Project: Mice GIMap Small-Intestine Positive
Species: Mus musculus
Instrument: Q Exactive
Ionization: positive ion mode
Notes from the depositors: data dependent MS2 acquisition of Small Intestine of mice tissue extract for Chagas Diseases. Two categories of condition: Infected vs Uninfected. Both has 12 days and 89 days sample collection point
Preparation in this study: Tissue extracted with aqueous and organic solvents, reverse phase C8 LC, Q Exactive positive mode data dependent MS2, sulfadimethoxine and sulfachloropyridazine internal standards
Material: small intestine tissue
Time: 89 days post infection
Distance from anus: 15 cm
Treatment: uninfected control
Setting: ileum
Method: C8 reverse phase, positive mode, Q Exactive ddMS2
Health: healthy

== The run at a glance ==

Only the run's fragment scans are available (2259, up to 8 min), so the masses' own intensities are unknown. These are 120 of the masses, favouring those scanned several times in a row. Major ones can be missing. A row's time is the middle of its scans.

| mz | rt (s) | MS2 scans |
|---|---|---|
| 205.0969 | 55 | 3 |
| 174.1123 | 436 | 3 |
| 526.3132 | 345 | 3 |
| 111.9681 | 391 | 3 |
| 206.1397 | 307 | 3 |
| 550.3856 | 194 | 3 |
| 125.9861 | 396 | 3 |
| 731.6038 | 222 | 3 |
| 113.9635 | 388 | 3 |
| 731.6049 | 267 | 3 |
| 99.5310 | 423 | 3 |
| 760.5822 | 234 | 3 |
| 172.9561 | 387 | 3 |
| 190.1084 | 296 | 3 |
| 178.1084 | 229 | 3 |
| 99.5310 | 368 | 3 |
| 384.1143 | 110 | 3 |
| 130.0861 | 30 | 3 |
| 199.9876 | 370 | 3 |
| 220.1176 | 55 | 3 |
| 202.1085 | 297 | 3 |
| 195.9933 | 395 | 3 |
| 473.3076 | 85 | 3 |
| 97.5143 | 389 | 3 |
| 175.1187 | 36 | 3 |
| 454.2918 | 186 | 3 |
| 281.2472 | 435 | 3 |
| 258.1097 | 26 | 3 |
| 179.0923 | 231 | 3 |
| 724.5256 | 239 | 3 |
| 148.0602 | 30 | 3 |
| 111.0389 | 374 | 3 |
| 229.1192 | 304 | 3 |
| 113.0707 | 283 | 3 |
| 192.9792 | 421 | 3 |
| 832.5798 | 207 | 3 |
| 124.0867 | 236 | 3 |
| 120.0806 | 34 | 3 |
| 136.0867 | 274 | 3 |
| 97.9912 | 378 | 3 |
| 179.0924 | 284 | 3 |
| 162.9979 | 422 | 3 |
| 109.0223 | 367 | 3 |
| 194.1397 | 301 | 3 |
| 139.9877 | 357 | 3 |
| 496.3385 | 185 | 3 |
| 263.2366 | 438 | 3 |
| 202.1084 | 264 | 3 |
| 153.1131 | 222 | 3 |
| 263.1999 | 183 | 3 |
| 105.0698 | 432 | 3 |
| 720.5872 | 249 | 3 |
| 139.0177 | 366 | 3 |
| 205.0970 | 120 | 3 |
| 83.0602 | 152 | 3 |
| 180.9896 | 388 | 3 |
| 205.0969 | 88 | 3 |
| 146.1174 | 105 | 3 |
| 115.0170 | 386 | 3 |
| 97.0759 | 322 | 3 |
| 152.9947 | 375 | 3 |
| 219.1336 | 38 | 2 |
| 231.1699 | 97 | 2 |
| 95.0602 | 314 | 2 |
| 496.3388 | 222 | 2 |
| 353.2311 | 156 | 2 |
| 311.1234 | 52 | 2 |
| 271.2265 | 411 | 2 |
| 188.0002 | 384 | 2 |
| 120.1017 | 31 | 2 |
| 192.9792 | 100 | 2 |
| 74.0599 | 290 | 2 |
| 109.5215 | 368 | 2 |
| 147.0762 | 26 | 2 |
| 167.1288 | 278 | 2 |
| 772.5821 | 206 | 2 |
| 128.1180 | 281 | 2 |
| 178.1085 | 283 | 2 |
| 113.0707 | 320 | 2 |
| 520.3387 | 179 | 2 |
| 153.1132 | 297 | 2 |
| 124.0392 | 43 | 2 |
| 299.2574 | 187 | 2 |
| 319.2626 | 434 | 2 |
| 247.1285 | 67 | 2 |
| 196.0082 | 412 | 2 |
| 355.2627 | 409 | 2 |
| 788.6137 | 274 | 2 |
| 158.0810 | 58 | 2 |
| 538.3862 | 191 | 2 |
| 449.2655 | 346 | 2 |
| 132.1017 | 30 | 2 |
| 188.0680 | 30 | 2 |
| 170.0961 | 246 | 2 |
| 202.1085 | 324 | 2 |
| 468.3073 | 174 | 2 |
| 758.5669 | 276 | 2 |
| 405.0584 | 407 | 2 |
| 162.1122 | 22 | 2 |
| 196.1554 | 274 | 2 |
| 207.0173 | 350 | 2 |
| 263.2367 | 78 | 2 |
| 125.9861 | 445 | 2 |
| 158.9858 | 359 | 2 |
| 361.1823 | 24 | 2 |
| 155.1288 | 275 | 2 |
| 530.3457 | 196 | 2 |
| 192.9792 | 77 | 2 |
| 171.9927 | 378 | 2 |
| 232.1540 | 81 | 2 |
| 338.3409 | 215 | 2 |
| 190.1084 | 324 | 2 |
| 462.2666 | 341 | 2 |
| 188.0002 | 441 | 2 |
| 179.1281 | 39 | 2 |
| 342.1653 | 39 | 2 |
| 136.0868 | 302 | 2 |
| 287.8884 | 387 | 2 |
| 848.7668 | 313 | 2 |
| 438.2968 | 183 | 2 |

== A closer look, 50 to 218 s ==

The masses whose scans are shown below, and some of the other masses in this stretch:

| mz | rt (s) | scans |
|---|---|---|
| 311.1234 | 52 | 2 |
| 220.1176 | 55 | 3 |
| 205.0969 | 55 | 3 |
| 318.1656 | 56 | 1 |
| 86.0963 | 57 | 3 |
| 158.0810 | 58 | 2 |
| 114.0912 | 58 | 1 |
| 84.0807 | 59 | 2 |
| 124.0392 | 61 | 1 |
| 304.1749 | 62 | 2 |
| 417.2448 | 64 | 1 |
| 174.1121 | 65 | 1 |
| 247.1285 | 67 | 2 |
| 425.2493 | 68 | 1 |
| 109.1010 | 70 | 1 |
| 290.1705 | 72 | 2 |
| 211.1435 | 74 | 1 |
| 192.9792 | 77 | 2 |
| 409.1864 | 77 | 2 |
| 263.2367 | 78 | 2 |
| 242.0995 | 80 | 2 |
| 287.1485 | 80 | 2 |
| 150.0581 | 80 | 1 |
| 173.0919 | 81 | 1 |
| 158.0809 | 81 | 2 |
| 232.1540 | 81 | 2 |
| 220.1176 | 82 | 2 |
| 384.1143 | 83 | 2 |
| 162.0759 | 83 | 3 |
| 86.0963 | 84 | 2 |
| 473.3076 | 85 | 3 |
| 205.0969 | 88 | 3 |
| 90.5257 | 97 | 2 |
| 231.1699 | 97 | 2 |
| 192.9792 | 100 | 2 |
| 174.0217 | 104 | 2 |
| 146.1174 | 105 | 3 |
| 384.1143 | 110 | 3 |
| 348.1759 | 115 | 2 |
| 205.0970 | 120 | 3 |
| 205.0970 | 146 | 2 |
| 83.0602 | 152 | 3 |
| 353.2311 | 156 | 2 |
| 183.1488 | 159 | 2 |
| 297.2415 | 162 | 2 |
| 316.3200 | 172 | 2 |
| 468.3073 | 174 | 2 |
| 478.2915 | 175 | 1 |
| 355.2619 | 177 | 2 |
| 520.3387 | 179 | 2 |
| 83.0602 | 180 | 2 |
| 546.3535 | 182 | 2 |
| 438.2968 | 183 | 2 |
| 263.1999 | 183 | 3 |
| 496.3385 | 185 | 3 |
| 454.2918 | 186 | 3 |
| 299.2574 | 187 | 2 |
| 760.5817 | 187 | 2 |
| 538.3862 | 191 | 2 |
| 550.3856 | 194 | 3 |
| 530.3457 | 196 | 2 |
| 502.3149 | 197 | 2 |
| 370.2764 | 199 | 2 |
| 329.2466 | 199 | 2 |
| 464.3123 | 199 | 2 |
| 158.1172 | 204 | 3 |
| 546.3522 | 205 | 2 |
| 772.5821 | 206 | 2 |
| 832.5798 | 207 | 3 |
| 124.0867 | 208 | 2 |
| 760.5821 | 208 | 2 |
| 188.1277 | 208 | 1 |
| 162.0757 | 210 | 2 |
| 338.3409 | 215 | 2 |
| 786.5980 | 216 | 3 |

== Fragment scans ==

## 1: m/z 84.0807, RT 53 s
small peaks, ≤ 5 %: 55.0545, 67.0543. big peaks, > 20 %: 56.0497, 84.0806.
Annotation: Composition C5H10N+; not identified further.
Peaks:
  84.0806 = precursor
  67.0543 = C5H7+ (NH3 lost)
  56.0497 = C3H6N+ (C2H4 lost)
  55.0545 = C4H7+ (CH3N lost)

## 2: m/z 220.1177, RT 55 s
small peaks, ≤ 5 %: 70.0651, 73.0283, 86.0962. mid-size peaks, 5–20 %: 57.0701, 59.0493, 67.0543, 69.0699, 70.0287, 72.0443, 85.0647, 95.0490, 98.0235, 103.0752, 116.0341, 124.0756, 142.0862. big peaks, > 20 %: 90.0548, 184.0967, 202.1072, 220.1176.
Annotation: Level 2: pantothenic acid | C9H17NO5 | [M+H]+ | CC(C)(CO)C(O)C(=O)NCCC(=O)O.
Peaks:
  220.1176 = precursor
  202.1072 = C9H16NO4+ (H2O lost)
  184.0967 = C9H14NO3+ (2 H2O lost)
  142.0862 = C7H12NO2+ (C2H6O3 lost)
  124.0756 = C7H10NO+
  116.0341 = C4H6NO3+
  103.0752 = C5H11O2+
  98.0235 = C4H4NO2+
  95.0490 = C6H7O+
  90.0548 = C3H8NO2+
  86.0962 = C5H12N+
  85.0647 = C5H9O+
  73.0283 = C3H5O2+
  72.0443 = C3H6NO+
  70.0287 = C3H4NO+
  69.0699 = C5H9+
  67.0543 = C5H7+
  59.0493 = C3H7O+
  57.0701 = C4H9+

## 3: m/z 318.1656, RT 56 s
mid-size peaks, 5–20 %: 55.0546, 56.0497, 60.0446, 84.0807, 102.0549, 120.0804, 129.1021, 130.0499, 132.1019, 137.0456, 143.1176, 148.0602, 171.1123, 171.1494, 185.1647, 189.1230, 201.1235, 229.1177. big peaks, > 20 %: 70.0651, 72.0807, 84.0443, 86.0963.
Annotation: Ion C13H24N3O6+, likely [M+H]+ of C13H23N3O6; structure open.
Peaks:
  229.1177 = C10H17N2O4+ (C3H7NO2 lost)
  201.1235 = C9H17N2O3+
  189.1230 = C8H17N2O3+
  185.1647 = C10H21N2O+
  171.1494 = C9H19N2O+
  171.1123 = C8H15N2O2+
  148.0602 = C5H10NO4+
  143.1176 = C7H15N2O+
  132.1019 = C6H14NO2+
  130.0499 = C5H8NO3+
  129.1021 = C6H13N2O+
  120.0804 = C8H10N+
  102.0549 = C4H8NO2+
  86.0963 = C5H12N+
  84.0807 = C5H10N+
  84.0443 = C4H6NO+
  72.0807 = C4H10N+
  70.0651 = C4H8N+
  60.0446 = C2H6NO+
  56.0497 = C3H6N+
  55.0546 = C4H7+
Ranked candidates for C13H23N3O6 [M+H]+:
  Ala-Val-Glu, CC(N)C(=O)NC(C(=O)NC(CCC(=O)O)C(=O)O)C(C)C (9%)
  Val-Ala-Glu, CC(NC(=O)C(N)C(C)C)C(=O)NC(CCC(=O)O)C(=O)O (7%)
  Gly-Ile-Glu, CCC(C)C(NC(=O)CN)C(=O)NC(CCC(=O)O)C(=O)O (3%)
  something else (81%)

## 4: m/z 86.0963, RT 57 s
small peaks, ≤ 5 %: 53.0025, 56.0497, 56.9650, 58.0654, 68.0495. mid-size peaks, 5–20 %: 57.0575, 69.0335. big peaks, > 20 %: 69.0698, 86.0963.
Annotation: Composition C5H12N+; not identified further.
Peaks:
  86.0963 = precursor
  69.0698 = C5H9+ (NH3 lost)
  58.0654 = C3H8N+ (C2H4 lost)
  56.0497 = C3H6N+ (C2H6 lost)

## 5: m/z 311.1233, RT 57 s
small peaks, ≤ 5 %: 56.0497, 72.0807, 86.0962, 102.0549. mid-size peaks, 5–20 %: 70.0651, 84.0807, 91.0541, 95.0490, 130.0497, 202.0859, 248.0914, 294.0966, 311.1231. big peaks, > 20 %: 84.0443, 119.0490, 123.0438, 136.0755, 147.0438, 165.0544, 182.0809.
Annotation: [M+H]+, C14H18N2O6, NC(CCC(=O)NC(Cc1ccc(O)cc1)C(=O)O)C(=O)O, Glutamyltyrosine [level 2].
Peaks:
  311.1231 = precursor
  294.0966 = C14H16NO6+ (NH3 lost)
  248.0914 = C13H14NO4+ (CH5NO2 lost)
  202.0859 = C12H12NO2+
  182.0809 = C9H12NO3+
  165.0544 = C9H9O3+
  147.0438 = C9H7O2+
  136.0755 = C8H10NO+ tyrosine immonium
  130.0497 = C5H8NO3+
  123.0438 = C7H7O2+
  119.0490 = C8H7O+
  95.0490 = C6H7O+
  91.0541 = C7H7+ benzyl/tropylium
  84.0443 = C4H6NO+

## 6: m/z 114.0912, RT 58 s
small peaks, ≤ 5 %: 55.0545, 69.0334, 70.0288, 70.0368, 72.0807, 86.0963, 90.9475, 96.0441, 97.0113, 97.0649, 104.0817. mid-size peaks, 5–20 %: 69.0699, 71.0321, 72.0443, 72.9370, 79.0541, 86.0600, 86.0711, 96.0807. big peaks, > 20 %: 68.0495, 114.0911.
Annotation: Composition C6H12NO+; not identified further. Possibly formed in the source.
Peaks:
  114.0911 = precursor
  97.0649 = C6H9O+ (NH3 lost)
  96.0807 = C6H10N+ (H2O lost)
  86.0600 = C4H8NO+ (C2H4 lost)
  79.0541 = C6H7+ (H2O + NH3 lost)
  72.0807 = C4H10N+ (C2H2O lost)
  72.0443 = C3H6NO+ (C3H6 lost)
  70.0288 = C3H4NO+ (C3H8 lost)
  69.0699 = C5H9+ (CH3NO lost)
  69.0334 = C4H5O+ (C2H7N lost)
  68.0495 = C4H6N+ (C2H6O lost)
  55.0545 = C4H7+ (C2H5NO lost)

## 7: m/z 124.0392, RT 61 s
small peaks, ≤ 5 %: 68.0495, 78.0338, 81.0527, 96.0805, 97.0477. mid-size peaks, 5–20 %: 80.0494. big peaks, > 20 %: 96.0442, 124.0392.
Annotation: Putatively nicotinic acid (C6H5NO2, [M+H]+): O=C(O)c1cccnc1 The isomer Isonicotinic acid (O=C(O)c1ccncc1) fits about as well.
Peaks:
  124.0392 = precursor
  96.0442 = C5H6NO+ (CO lost)
  80.0494 = C5H6N+ (CO2 lost)
  78.0338 = C5H4N+ (CH2O2 lost)
  68.0495 = C4H6N+ (C2O2 lost)

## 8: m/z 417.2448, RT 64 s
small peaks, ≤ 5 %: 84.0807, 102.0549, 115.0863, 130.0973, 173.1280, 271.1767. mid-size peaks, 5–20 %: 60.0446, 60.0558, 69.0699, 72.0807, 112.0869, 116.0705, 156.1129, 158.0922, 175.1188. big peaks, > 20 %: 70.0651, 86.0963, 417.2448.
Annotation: Ion C17H33N6O6+, likely [M+H]+ of C17H32N6O6; structure open.
Peaks:
  417.2448 = precursor
  271.1767 = C12H23N4O3+
  175.1188 = C6H15N4O2+
  158.0922 = C6H12N3O2+
  156.1129 = C7H14N3O+
  116.0705 = C5H10NO2+
  115.0863 = C5H11N2O+
  112.0869 = C5H10N3+
  86.0963 = C5H12N+
  72.0807 = C4H10N+
  70.0651 = C4H8N+
  69.0699 = C5H9+
  60.0446 = C2H6NO+

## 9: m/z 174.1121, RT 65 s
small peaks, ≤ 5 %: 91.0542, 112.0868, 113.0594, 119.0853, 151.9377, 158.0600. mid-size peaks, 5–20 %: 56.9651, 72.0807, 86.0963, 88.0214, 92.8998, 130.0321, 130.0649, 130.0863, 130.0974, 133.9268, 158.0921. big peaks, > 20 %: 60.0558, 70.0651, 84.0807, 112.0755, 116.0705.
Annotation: Composition C8H16NO3+; not identified further. Class: Carboxylic acids and derivatives.
Peaks:
  130.0863 = C6H12NO2+ (C2H4O lost)
  116.0705 = C5H10NO2+ (C3H6O lost)
  113.0594 = C6H9O2+ (C2H7NO lost)
  112.0755 = C6H10NO+ (C2H6O2 lost)
  91.0542 = C7H7+
  86.0963 = C5H12N+ (C3H4O3 lost)
  84.0807 = C5H10N+ (C3H6O3 lost)
  72.0807 = C4H10N+
  70.0651 = C4H8N+

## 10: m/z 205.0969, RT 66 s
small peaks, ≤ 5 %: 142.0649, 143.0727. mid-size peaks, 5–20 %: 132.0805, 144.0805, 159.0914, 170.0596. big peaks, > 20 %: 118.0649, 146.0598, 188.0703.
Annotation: Tryptophan, C11H12N2O2, [M+H]+, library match (level 2). SMILES NC(Cc1c[nH]c2ccccc12)C(=O)O.
Peaks:
  188.0703 = C11H10NO2+ (NH3 lost)
  170.0596 = C11H8NO+ (H2O + NH3 lost)
  159.0914 = C10H11N2+ tryptophan immonium
  146.0598 = C9H8NO+ (C2H5NO lost)
  144.0805 = C10H10N+ (CH3NO2 lost)
  142.0649 = C10H8N+ (CH5NO2 lost)
  132.0805 = C9H10N+ (C2H3NO2 lost)
  118.0649 = C8H8N+ (C3H5NO2 lost)

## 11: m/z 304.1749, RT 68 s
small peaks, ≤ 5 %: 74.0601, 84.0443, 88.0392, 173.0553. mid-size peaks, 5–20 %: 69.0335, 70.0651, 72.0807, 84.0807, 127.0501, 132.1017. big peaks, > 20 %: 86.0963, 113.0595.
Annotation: Composition C14H26NO6+; not identified further. Class: Carboxylic acids and derivatives.
Peaks:
  113.0595 = C6H9O2+
  69.0335 = C4H5O+

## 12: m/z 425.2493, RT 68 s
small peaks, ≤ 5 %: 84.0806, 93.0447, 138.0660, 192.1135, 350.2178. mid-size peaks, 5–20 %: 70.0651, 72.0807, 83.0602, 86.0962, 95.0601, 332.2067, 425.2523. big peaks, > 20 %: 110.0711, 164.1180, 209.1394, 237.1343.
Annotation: Ion C19H33N6O5+, likely [M+H]+ of C19H32N6O5; structure open. Class: Polypeptides.
Peaks:
  425.2523 = precursor
  350.2178 = C17H28N5O3+ (C2H5NO2 lost)
  332.2067 = C17H26N5O2+ (C2H7NO3 lost)
  237.1343 = C11H17N4O2+
  209.1394 = C10H17N4O+
  164.1180 = C9H14N3+
  110.0711 = C5H8N3+
  95.0601 = C5H7N2+
  86.0962 = C5H12N+
  83.0602 = C4H7N2+
  72.0807 = C4H10N+
  70.0651 = C4H8N+
Ranked candidates for C19H32N6O5 [M+H]+:
  CC(C)CC(NC(=O)C(NC(=O)C(N)Cc1cnc[nH]1)C(C)C)C(=O)NCC(=O)O (in silico) (14%)
  CCC(C)C(NC(=O)C(NC(=O)C(N)Cc1cnc[nH]1)C(C)C)C(=O)NCC(=O)O (in silico) (5%)
  something else (81%)

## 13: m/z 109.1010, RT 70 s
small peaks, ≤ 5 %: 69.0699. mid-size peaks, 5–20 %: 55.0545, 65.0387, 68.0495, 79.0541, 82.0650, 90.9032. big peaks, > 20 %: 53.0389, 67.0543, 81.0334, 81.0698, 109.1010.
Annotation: Composition C8H13+; not identified further. Possibly formed in the source.
Peaks:
  109.1010 = precursor
  81.0698 = C6H9+ (C2H4 lost)
  79.0541 = C6H7+ (C2H6 lost)
  69.0699 = C5H9+ (C3H4 lost)
  67.0543 = C5H7+ (C3H6 lost)
  65.0387 = C5H5+ (C3H8 lost)
  55.0545 = C4H7+ (C4H6 lost)
  53.0389 = C4H5+ (C4H8 lost)

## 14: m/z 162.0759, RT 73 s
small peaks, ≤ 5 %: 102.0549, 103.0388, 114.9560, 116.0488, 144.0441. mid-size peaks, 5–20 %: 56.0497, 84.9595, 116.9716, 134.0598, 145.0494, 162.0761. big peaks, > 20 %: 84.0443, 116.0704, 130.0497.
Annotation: Level 3: C6H11NO4 | [M+H]+ | Glutamic acid gamma methyl ester or isomer | C(CC(N)C(=O)O)C(=O)OC.
Peaks:
  162.0761 = precursor
  145.0494 = C6H9O4+ (NH3 lost)
  130.0497 = C5H8NO3+ (CH4O lost)
  116.0704 = C5H10NO2+ (CH2O2 lost)
  103.0388 = C4H7O3+ (C2H5NO lost)
  102.0549 = C4H8NO2+ (C2H4O2 lost)
  84.0443 = C4H6NO+ (C2H6O3 lost)
  56.0497 = C3H6N+

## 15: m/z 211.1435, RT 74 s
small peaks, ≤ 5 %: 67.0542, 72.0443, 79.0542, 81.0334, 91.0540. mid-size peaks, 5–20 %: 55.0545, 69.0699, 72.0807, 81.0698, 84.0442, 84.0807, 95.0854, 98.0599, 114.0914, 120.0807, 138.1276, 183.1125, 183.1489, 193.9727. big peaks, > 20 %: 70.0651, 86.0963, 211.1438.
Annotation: Composition C11H19N2O2+; not identified further. Class: Carboxylic acids and derivatives.
Peaks:
  211.1438 = precursor
  183.1489 = C10H19N2O+ (CO lost)
  183.1125 = C9H15N2O2+ (C2H4 lost)
  138.1276 = C9H16N+ (C2H3NO2 lost)
  120.0807 = C8H10N+ (C3H9NO2 lost)
  114.0914 = C6H12NO+ (C5H7NO lost)
  98.0599 = C5H8NO+
  95.0854 = C7H11+
  91.0540 = C7H7+
  86.0963 = C5H12N+
  84.0807 = C5H10N+
  84.0442 = C4H6NO+
  81.0698 = C6H9+
  81.0334 = C5H5O+
  79.0542 = C6H7+
  72.0807 = C4H10N+
  72.0443 = C3H6NO+
  70.0651 = C4H8N+
  69.0699 = C5H9+
  67.0542 = C5H7+
  55.0545 = C4H7+

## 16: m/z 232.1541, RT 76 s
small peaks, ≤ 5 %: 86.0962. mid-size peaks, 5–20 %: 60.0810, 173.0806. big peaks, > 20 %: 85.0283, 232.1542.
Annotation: C11H22NO4, seen as [M]+: CAR 4:0. Class: acylcarnitine.
Peaks:
  232.1542 = precursor
  173.0806 = C8H13O4+ (C3H9N lost)
  85.0283 = C4H5O2+
  60.0810 = C3H10N+

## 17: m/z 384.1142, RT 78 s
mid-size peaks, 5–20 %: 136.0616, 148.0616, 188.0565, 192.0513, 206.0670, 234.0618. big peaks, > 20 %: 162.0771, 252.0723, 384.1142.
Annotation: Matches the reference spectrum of S-N6-succinyladenosine. Formula C14H17N5O8, ion [M+H]+, structure O=C(O)CC(Nc1ncnc2c1ncn2C1OC(CO)C(O)C1O)C(=O)O. Class: Purine nucleosides.
Peaks:
  384.1142 = precursor
  252.0723 = C9H10N5O4+
  234.0618 = C9H8N5O3+
  206.0670 = C8H8N5O2+
  192.0513 = C7H6N5O2+
  188.0565 = C8H6N5O+
  162.0771 = C7H8N5+
  148.0616 = C6H6N5+
  136.0616 = C5H6N5+ protonated adenine

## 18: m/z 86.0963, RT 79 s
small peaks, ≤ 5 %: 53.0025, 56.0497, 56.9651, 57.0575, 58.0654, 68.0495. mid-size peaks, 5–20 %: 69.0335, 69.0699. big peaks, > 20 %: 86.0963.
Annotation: Composition C5H12N+; not identified further. Possibly formed in the source.
Peaks:
  86.0963 = precursor
  69.0699 = C5H9+ (NH3 lost)
  58.0654 = C3H8N+ (C2H4 lost)
  56.0497 = C3H6N+ (C2H6 lost)

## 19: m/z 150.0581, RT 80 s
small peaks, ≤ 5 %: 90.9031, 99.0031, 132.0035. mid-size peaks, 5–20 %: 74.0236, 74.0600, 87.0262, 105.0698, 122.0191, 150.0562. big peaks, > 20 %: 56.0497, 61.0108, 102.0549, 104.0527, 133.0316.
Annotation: [M+H]+ of Methionine (C5H11NO2S); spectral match. NC(CCSC)C(=O)O.
Peaks:
  133.0316 = C5H9O2S+ (NH3 lost)
  104.0527 = C4H10NS+ (CH2O2 lost)
  102.0549 = C4H8NO2+ (CH4S lost)
  87.0262 = C4H7S+ (CH5NO2 lost)
  74.0600 = C3H8NO+ (C2H4OS lost)
  74.0236 = C2H4NO2+ (C3H8S lost)
  61.0108 = C2H5S+ (C3H7NO2 lost)
  56.0497 = C3H6N+ (C2H6O2S lost)

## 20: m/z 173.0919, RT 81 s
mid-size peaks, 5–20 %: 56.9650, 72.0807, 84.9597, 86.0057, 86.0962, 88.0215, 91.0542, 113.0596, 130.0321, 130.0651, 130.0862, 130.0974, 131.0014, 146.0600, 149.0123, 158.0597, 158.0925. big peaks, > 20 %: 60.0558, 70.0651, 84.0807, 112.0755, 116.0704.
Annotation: Ion C7H13N2O3+, likely [M+H]+ of C7H12N2O3; structure open.
Peaks:
  130.0862 = C6H12NO2+ (HNCO lost)
  116.0704 = C5H10NO2+ (C2H3NO lost)
  113.0596 = C6H9O2+ (CH4N2O lost)
  112.0755 = C6H10NO+ (CH3NO2 lost)
  86.0962 = C5H12N+ (C2HNO3 lost)
  84.0807 = C5H10N+ (C2H3NO3 lost)
  72.0807 = C4H10N+
  70.0651 = C4H8N+
Ranked candidates for C7H12N2O3 [M+H]+:
  Glycyl-L-proline, NCC(=O)N1CCCC1C(=O)O (28%)
  something else (72%)

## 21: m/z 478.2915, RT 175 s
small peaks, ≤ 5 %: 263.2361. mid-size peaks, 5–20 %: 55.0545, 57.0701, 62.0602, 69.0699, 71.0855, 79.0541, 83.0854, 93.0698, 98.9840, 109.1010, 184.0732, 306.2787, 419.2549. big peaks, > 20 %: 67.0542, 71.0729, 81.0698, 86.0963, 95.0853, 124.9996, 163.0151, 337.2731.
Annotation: Tentative composition C25H45KNO5+. Another ion of the same compound would help confirm this.
Peaks:
  419.2549 = C23H40KO4+ (C2H5NO lost)
  337.2731 = C21H37O3+
  306.2787 = C20H36NO+
  263.2361 = C18H31O+
  163.0151 = C7H8KO2+
  124.9996 = C4H6KO2+
  109.1010 = C8H13+
  98.9840 = C2H4KO2+
  95.0853 = C7H11+
  93.0698 = C7H9+
  86.0963 = C5H12N+
  83.0854 = C6H11+
  81.0698 = C6H9+
  79.0541 = C6H7+
  71.0855 = C5H11+
  69.0699 = C5H9+
  67.0542 = C5H7+
  62.0602 = C2H8NO+
  57.0701 = C4H9+
  55.0545 = C4H7+

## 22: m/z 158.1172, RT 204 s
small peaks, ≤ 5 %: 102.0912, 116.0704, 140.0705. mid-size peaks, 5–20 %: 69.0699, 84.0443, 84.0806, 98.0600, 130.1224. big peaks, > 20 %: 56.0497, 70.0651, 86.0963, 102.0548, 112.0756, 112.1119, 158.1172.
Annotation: Ion C8H16NO2+, likely [M+H]+ of C8H15NO2; structure open.
Peaks:
  158.1172 = precursor
  130.1224 = C7H16NO+ (CO lost)
  112.1119 = C7H14N+ (CH2O2 lost)
  112.0756 = C6H10NO+ (C2H6O lost)
  102.0548 = C4H8NO2+ (C4H8 lost)
  98.0600 = C5H8NO+ (C3H8O lost)
  86.0963 = C5H12N+ (C3H4O2 lost)
  84.0806 = C5H10N+ (C3H6O2 lost)
  84.0443 = C4H6NO+ (C4H10O lost)
  70.0651 = C4H8N+ (C4H8O2 lost)
  69.0699 = C5H9+ (C3H7NO2 lost)
  56.0497 = C3H6N+
Ranked candidates for C8H15NO2 [M+H]+:
  2-(ethenylamino)-4-methylpentanoic acid, C=CNC(CC(C)C)C(=O)O (13%)
  2-methyl-4-(2-methylpropyl)-1,3-oxazolidin-5-one, CC(C)CC1NC(C)OC1=O (4%)
  something else (83%)

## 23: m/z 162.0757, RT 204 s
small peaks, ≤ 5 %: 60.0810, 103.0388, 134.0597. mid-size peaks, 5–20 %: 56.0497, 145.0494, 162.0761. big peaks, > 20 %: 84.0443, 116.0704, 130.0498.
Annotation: [M+H]+ of Glutamic acid gamma methyl ester (C6H11NO4); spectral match. COC(=O)CCC(N)C(=O)O.
Peaks:
  162.0761 = precursor
  145.0494 = C6H9O4+ (NH3 lost)
  130.0498 = C5H8NO3+ (CH4O lost)
  116.0704 = C5H10NO2+ (CH2O2 lost)
  103.0388 = C4H7O3+ (C2H5NO lost)
  84.0443 = C4H6NO+ (C2H6O3 lost)
  56.0497 = C3H6N+

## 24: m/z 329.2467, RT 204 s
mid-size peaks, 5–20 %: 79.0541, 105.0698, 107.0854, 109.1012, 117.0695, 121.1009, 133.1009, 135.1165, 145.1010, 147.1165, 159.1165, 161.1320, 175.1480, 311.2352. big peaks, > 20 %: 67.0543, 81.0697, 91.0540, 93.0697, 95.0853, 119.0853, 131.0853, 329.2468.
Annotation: Composition C22H33O2+; not identified further. Class: Fatty Acyls.
Peaks:
  329.2468 = precursor
  311.2352 = C22H31O+ (H2O lost)
  175.1480 = C13H19+
  161.1320 = C12H17+
  159.1165 = C12H15+
  147.1165 = C11H15+
  145.1010 = C11H13+
  135.1165 = C10H15+
  133.1009 = C10H13+
  131.0853 = C10H11+
  121.1009 = C9H13+
  119.0853 = C9H11+
  117.0695 = C9H9+
  109.1012 = C8H13+
  107.0854 = C8H11+
  105.0698 = C8H9+
  95.0853 = C7H11+
  93.0697 = C7H9+
  91.0540 = C7H7+
  81.0697 = C6H9+
  79.0541 = C6H7+
  67.0543 = C5H7+

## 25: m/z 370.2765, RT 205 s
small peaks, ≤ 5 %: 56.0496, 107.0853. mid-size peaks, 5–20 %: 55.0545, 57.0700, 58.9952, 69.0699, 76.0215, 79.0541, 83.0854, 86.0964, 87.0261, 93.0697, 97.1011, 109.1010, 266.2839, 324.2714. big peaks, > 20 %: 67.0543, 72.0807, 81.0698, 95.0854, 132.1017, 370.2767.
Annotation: Formula only (level 4): C21H39NO2S, [M+H]+.
Peaks:
  370.2767 = precursor
  324.2714 = C20H38NS+ (CH2O2 lost)
  266.2839 = C18H36N+
  132.1017 = C6H14NO2+
  109.1010 = C8H13+
  107.0853 = C8H11+
  97.1011 = C7H13+
  95.0854 = C7H11+
  93.0697 = C7H9+
  87.0261 = C4H7S+
  86.0964 = C5H12N+
  83.0854 = C6H11+
  81.0698 = C6H9+
  79.0541 = C6H7+
  76.0215 = C2H6NS+
  72.0807 = C4H10N+
  69.0699 = C5H9+
  67.0543 = C5H7+
  58.9952 = C2H3S+
  57.0700 = C4H9+
  56.0496 = C3H6N+
  55.0545 = C4H7+

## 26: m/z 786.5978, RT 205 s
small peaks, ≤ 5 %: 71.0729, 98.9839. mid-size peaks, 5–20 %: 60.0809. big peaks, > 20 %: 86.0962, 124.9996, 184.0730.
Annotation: PC 36:2, C44H84NO8P, [M+H]+; phosphatidylcholine by its class-specific fragments. Sum composition; the individual chains are not resolved.
Peaks:
  184.0730 = C5H15NO4P+
  124.9996 = C2H6O4P+
  98.9839 = H4O4P+
  86.0962 = C5H12N+
  60.0809 = C3H10N+

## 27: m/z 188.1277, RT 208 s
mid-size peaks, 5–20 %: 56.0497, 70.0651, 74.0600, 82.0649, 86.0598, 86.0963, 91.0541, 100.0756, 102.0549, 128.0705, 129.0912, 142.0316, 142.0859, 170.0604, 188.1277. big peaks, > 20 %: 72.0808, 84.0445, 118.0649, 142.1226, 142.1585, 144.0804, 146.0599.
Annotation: Composition C9H18NO3+; not identified further.
Peaks:
  188.1277 = precursor
  142.1226 = C8H16NO+ (CH2O2 lost)
  142.0859 = C7H12NO2+ (C2H6O lost)
  129.0912 = C7H13O2+ (C2H5NO lost)
  128.0705 = C6H10NO2+ (C3H8O lost)
  118.0649 = C8H8N+
  102.0549 = C4H8NO2+ (C5H10O lost)
  100.0756 = C5H10NO+ (C4H8O2 lost)
  91.0541 = C7H7+
  86.0963 = C5H12N+
  86.0598 = C4H8NO+
  84.0445 = C4H6NO+
  82.0649 = C5H8N+
  74.0600 = C3H8NO+
  72.0808 = C4H10N+
  70.0651 = C4H8N+
  56.0497 = C3H6N+
Ranked candidates for C9H17NO3 [M+H]+:
  CC(O)C(NC1CCCC1)C(=O)O (11%)
  something else (89%)

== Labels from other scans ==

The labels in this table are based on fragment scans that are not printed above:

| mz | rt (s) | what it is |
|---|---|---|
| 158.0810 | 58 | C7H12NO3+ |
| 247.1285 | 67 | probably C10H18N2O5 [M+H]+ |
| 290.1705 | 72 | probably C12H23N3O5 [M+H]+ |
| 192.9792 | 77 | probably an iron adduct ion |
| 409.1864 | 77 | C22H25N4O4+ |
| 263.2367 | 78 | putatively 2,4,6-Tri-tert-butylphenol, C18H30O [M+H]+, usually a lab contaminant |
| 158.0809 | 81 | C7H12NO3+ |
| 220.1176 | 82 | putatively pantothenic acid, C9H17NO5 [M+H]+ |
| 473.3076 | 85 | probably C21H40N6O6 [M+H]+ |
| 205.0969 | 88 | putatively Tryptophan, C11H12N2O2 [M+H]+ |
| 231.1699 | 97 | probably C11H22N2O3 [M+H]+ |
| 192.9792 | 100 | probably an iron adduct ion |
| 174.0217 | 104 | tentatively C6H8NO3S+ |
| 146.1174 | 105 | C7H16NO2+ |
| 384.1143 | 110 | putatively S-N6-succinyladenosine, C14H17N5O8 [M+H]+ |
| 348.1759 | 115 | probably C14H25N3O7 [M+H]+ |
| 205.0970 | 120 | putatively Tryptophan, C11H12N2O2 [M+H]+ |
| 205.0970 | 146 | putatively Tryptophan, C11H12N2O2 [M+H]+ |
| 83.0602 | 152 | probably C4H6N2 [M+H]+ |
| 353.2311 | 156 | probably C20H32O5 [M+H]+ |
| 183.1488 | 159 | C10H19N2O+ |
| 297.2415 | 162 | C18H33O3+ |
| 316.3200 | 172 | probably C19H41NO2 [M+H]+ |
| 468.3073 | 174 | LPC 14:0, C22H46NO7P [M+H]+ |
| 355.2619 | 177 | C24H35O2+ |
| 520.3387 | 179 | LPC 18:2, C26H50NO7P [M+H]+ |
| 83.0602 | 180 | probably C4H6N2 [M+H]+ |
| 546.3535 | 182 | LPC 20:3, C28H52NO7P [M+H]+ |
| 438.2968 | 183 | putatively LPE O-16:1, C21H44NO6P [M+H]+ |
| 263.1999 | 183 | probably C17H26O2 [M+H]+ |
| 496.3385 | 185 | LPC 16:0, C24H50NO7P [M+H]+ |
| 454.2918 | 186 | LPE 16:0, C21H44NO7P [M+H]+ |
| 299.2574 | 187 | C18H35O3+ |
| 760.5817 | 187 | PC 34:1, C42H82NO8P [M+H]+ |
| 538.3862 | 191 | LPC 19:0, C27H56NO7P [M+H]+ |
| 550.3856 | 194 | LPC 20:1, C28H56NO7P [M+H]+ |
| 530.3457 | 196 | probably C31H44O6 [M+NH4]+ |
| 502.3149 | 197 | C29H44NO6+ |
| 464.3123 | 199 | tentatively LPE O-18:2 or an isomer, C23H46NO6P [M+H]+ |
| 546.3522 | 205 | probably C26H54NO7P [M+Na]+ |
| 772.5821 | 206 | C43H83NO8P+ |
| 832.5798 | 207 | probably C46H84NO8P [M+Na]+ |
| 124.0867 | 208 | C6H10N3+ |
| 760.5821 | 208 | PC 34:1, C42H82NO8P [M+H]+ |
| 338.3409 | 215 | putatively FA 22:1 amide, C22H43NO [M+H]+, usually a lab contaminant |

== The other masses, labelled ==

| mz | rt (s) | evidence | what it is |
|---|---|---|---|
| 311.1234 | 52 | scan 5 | putatively Glutamyltyrosine, C14H18N2O6 [M+H]+ |
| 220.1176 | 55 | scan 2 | putatively pantothenic acid, C9H17NO5 [M+H]+ |
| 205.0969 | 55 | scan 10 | putatively Tryptophan, C11H12N2O2 [M+H]+ |
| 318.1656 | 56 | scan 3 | probably C13H23N3O6 [M+H]+ |
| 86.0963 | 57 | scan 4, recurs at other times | C5H12N+ (perhaps background, or a peak's tail) |
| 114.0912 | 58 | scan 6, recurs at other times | C6H12NO+ (perhaps background, or a peak's tail) |
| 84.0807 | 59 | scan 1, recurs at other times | C5H10N+ (perhaps background, or a peak's tail) |
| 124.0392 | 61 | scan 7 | putatively nicotinic acid or an isomer, C6H5NO2 [M+H]+ |
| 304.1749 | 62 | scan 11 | C14H26NO6+ |
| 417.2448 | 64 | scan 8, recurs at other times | probably C17H32N6O6 [M+H]+ (perhaps background, or a peak's tail) |
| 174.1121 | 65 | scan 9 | C8H16NO3+ |
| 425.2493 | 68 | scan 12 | probably C19H32N6O5 [M+H]+ |
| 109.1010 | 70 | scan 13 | C8H13+ |
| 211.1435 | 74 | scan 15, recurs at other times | C11H19N2O2+ (perhaps background, or a peak's tail) |
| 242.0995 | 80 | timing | probably [M+Na]+ of the molecule that gives 220.1176 (putatively pantothenic acid) |
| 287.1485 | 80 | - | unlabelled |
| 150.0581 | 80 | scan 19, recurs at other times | putatively Methionine, C5H11NO2S [M+H]+ (perhaps background, or a peak's tail) |
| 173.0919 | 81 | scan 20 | probably C7H12N2O3 [M+H]+ |
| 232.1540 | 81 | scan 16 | putatively CAR 4:0, C11H22NO4 [M]+ |
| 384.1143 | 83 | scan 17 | putatively S-N6-succinyladenosine, C14H17N5O8 [M+H]+ |
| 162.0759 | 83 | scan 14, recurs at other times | tentatively Glutamic acid gamma methyl ester or an isomer, C6H11NO4 [M+H]+ (perhaps background, or a peak's tail) |
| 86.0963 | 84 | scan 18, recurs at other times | C5H12N+ (perhaps background, or a peak's tail) |
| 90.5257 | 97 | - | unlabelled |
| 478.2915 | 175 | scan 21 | tentatively C25H45KNO5+ |
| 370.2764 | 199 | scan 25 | probably C21H39NO2S [M+H]+ |
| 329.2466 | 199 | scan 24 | C22H33O2+ |
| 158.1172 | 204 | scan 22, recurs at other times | probably C8H15NO2 [M+H]+ (perhaps background, or a peak's tail) |
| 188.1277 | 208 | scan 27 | C9H18NO3+ |
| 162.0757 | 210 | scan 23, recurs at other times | putatively Glutamic acid gamma methyl ester, C6H11NO4 [M+H]+ (perhaps background, or a peak's tail) |
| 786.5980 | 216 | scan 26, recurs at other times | PC 36:2, C44H84NO8P [M+H]+ (perhaps background, or a peak's tail) |

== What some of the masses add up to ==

- At 82 s, 2 masses probably come from one molecule, putatively pantothenic acid (C9H17NO5): 220.1176 [M+H]+ and 242.0995 [M+Na]+.